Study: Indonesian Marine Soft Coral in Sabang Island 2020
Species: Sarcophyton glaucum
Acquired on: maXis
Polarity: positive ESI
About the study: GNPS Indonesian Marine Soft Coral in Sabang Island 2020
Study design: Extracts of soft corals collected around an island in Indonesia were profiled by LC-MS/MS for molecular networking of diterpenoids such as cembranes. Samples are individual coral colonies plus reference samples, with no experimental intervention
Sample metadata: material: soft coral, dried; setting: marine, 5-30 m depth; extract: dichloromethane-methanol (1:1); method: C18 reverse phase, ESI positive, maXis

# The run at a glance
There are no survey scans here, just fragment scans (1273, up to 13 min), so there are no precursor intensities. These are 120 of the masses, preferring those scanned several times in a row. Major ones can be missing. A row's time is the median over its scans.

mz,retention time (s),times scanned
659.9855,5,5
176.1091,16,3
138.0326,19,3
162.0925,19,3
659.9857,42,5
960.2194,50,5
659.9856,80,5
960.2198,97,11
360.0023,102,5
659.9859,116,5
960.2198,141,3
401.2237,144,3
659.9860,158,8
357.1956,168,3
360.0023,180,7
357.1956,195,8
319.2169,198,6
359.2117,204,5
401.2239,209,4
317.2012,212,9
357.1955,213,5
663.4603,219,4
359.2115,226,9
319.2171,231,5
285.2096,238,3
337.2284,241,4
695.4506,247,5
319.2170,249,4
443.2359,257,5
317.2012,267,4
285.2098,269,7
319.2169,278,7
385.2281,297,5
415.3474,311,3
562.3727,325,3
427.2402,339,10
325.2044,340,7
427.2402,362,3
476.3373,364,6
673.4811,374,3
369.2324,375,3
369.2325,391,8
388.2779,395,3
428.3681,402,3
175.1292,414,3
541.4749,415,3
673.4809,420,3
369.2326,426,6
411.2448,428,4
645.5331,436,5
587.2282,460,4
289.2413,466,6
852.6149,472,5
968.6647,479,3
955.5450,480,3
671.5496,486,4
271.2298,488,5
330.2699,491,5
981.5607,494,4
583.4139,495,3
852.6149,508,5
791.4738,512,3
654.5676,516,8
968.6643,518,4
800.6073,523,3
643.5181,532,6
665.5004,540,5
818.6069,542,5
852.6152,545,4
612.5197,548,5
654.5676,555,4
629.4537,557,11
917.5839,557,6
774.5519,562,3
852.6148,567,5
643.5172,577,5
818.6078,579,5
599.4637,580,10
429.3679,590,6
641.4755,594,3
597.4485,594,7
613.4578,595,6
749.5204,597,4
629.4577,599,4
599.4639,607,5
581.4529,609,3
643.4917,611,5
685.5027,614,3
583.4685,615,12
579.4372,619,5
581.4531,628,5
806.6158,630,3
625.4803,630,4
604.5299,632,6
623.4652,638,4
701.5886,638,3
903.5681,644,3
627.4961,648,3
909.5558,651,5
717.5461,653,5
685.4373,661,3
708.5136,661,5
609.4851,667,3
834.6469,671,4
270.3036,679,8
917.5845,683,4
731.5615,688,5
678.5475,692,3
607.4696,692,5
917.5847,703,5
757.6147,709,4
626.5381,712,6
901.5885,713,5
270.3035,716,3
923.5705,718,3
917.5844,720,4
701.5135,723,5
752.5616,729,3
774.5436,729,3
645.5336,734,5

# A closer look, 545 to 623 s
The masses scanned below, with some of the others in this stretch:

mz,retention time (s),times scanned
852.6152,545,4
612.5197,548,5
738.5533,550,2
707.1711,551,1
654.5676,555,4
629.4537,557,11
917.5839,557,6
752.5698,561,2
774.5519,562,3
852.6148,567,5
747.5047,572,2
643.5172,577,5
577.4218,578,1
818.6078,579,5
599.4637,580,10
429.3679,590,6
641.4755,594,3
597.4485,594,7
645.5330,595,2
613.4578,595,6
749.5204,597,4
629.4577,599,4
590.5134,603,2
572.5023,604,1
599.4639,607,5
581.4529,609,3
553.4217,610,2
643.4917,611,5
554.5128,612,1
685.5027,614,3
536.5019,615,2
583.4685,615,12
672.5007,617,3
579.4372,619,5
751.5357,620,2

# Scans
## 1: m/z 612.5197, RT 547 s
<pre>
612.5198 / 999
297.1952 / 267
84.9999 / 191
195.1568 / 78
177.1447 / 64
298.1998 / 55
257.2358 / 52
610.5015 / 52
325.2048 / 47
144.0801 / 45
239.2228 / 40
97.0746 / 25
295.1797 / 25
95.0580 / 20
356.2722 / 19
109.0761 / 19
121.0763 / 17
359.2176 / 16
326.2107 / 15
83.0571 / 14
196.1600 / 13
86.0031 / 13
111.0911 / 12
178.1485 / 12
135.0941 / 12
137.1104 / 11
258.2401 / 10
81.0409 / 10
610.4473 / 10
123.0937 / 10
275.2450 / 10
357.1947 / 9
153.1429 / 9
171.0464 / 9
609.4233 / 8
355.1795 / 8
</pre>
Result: Small ions: 121.0763 C7H9N2+, 109.0761 C6H9N2+. No confident formula. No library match.

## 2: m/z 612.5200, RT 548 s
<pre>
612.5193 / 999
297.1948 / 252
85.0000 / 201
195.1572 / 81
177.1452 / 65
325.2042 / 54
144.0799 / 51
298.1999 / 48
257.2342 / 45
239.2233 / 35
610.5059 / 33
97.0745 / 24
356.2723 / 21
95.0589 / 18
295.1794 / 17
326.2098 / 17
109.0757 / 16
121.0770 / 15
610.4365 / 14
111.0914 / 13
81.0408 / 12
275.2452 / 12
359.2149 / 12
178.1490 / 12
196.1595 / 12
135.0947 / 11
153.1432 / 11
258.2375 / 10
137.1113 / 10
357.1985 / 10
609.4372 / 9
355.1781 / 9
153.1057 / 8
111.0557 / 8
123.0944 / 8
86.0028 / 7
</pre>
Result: Small ions: 111.0914 C6H11N2+, 109.0757 C6H9N2+. No confident formula. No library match.

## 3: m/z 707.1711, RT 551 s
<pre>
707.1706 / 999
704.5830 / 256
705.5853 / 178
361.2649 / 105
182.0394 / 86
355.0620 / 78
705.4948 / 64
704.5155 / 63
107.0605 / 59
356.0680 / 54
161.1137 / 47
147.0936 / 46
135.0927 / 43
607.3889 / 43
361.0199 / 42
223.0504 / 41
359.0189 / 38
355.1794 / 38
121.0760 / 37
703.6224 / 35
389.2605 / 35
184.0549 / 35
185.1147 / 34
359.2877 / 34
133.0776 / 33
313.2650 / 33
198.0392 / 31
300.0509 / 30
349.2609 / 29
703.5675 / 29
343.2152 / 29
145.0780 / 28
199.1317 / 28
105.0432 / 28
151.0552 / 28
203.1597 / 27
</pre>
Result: Small ions: 121.0760 C7H9N2+, 107.0605 C6H7N2+. No confident formula. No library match.

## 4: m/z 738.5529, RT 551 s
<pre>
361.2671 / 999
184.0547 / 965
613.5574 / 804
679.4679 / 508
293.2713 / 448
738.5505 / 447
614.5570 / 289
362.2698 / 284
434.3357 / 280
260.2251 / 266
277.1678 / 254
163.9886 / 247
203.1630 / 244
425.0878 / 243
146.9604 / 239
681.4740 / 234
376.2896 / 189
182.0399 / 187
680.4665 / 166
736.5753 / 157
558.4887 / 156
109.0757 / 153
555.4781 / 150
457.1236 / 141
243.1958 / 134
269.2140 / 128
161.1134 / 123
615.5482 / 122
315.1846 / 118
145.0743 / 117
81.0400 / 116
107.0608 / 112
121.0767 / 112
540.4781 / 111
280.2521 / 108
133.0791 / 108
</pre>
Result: Losses from the precursor: C6H12O6 to 558.4887. Small ions: 109.0757 C6H9N2+, 107.0608 C6H7N2+. No confident formula. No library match.

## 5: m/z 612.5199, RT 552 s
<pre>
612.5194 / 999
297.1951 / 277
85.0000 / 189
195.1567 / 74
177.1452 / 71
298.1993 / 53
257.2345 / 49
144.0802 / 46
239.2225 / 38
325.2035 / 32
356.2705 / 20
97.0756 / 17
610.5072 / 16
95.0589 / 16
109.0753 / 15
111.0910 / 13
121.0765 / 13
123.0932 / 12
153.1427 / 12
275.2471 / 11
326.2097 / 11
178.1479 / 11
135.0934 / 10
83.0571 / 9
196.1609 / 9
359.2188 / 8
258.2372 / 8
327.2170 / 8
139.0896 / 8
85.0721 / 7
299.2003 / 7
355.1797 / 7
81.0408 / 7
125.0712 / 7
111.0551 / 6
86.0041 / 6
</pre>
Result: Small ions: 144.0802 C10H10N+, 97.0756 C5H9N2+. No confident formula. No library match.

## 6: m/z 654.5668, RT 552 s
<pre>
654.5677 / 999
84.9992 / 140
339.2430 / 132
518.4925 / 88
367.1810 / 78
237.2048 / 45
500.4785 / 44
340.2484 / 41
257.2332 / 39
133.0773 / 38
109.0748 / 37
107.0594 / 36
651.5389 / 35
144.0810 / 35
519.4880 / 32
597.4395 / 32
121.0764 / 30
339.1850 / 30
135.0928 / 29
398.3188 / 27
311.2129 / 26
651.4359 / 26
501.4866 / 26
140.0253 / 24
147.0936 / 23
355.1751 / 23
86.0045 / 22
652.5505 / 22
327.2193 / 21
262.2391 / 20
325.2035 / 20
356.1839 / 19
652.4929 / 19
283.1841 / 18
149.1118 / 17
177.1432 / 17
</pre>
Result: Small ions: 144.0810 C10H10N+, 121.0764 C7H9N2+. No confident formula. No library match.

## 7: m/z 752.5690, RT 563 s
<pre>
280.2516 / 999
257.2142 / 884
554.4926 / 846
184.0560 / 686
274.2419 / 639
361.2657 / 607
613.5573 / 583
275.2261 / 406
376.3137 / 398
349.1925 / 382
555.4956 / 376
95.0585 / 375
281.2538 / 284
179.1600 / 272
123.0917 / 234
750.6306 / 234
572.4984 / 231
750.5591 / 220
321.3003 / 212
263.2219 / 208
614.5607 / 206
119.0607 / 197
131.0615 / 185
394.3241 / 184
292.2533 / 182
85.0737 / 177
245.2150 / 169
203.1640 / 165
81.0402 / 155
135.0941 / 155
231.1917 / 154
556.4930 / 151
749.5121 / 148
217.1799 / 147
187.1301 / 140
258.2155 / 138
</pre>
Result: Small ions: 123.0917 C7H11N2+, 119.0607 C7H7N2+. No confident formula. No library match.

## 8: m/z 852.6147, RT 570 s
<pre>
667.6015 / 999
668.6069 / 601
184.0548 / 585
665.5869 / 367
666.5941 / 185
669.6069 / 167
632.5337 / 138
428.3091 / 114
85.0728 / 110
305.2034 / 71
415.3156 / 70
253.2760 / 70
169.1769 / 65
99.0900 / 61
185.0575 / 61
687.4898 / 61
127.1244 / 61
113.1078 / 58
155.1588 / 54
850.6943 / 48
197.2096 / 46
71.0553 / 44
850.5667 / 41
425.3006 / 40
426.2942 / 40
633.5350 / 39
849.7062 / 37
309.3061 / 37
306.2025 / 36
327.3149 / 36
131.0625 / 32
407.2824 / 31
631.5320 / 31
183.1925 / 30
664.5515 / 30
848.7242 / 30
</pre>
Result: Ion formula probably C48H87NO9P+. (p = 0.52).
Peak assignments: 665.5869 = C45H77O3+; 666.5941 = C41H81NO3P+; 667.6015 = C45H79O3+

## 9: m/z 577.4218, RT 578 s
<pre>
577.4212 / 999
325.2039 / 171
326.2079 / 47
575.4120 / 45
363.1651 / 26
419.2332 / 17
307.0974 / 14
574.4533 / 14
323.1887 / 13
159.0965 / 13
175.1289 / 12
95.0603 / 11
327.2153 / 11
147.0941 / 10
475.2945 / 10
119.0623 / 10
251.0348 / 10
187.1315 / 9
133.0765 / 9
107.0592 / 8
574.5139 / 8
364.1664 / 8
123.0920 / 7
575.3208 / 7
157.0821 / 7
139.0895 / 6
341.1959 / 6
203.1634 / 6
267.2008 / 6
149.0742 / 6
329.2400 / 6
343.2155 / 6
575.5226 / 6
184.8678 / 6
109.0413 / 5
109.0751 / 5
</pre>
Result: Small ions: 133.0765 C8H9N2+, 95.0603 C5H7N2+. No confident formula. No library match.

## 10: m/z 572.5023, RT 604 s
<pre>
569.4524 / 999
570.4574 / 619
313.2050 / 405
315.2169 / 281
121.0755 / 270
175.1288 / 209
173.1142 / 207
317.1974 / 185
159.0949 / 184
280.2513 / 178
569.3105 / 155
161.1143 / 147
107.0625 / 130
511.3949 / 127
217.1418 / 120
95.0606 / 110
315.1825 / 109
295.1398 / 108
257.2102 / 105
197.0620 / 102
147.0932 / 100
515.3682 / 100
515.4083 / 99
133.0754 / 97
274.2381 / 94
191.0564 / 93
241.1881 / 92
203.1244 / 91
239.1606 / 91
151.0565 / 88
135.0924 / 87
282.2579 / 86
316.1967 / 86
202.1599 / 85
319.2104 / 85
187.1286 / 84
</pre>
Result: Small ions: 121.0755 C7H9N2+, 95.0606 C5H7N2+. No confident formula. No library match.

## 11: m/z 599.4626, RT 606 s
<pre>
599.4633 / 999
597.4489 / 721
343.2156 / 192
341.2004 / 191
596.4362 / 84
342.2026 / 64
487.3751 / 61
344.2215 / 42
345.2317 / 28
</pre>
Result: Formula candidates: C33H63N2O7+ 0.38. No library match.

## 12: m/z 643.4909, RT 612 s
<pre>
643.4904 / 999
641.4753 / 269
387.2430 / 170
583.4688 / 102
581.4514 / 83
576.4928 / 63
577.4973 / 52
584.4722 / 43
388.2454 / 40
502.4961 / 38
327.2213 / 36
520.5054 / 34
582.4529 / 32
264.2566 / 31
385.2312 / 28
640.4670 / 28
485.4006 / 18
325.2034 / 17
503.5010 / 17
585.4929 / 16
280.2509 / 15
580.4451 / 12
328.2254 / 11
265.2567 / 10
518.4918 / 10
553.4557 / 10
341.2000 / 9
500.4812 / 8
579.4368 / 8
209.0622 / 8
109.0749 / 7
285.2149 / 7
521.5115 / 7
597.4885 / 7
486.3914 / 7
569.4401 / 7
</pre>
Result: Ion formula probably C38H68NaO6+.

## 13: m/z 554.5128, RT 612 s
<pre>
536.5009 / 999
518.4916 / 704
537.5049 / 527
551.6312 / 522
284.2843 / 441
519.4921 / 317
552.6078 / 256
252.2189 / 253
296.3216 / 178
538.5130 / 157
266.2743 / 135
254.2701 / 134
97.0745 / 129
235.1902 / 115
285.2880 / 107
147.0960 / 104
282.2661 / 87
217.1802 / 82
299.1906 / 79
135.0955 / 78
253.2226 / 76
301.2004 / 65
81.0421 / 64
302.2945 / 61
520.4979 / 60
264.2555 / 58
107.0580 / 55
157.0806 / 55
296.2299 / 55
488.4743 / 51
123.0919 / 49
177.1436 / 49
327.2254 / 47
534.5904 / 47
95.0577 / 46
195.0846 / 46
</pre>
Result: Losses from the precursor: H2O to 536.5009, 2 H2O to 518.4916. No confident formula. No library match.

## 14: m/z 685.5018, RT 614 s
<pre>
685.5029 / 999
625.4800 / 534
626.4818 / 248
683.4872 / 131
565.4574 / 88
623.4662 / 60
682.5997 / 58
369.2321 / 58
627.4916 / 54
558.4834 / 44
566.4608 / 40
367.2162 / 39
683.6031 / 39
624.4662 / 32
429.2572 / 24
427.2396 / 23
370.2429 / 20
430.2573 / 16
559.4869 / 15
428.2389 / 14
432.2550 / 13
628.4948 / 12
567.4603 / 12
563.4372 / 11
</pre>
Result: Ion C40H70NaO7+, likely [M+Na]+ of C40H70O7; structure open. (p = 0.88).
Peak assignments: 565.4574 = C36H62NaO3+; 625.4800 = C38H66NaO5+; 685.5029 = precursor

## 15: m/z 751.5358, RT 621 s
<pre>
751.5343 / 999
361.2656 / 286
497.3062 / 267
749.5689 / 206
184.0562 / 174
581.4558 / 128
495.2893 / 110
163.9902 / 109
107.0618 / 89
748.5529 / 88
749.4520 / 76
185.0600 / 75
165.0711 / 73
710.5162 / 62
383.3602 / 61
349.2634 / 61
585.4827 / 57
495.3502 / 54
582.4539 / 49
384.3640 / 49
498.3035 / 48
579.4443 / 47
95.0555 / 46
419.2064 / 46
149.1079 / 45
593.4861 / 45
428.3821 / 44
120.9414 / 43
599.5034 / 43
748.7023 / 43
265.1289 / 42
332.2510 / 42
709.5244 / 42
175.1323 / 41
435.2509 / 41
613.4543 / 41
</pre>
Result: Losses from the precursor: C2H2O to 709.5244. Small ions: 149.1079 C9H13N2+. No confident formula. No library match.

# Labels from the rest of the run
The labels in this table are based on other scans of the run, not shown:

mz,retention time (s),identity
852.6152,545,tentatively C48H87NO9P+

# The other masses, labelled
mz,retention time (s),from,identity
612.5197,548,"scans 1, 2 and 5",unknown
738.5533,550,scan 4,unknown
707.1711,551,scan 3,unknown
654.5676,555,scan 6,unknown
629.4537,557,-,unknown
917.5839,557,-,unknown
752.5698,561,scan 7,unknown
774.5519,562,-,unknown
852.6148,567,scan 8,tentatively C48H87NO9P+
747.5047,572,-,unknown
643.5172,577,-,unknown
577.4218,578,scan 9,unknown
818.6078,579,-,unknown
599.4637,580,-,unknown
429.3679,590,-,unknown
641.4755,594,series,"likely an ethoxylated polymer, in a series with steps of C2H4O"
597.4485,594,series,"likely an ethoxylated polymer, in a series with steps of C2H4O"
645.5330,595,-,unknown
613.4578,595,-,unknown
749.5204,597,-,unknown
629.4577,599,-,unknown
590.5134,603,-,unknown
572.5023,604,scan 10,unknown
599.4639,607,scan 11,unknown
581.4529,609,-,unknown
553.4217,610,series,"likely an ethoxylated polymer, in a series with steps of C2H4O"
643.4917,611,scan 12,tentatively C38H68NaO6+
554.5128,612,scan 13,unknown
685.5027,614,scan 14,"probably C40H70O7 [M+Na]+, in a PEG-type series, so probably a contaminant"
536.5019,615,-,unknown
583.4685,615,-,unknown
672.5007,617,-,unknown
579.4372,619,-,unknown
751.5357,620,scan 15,unknown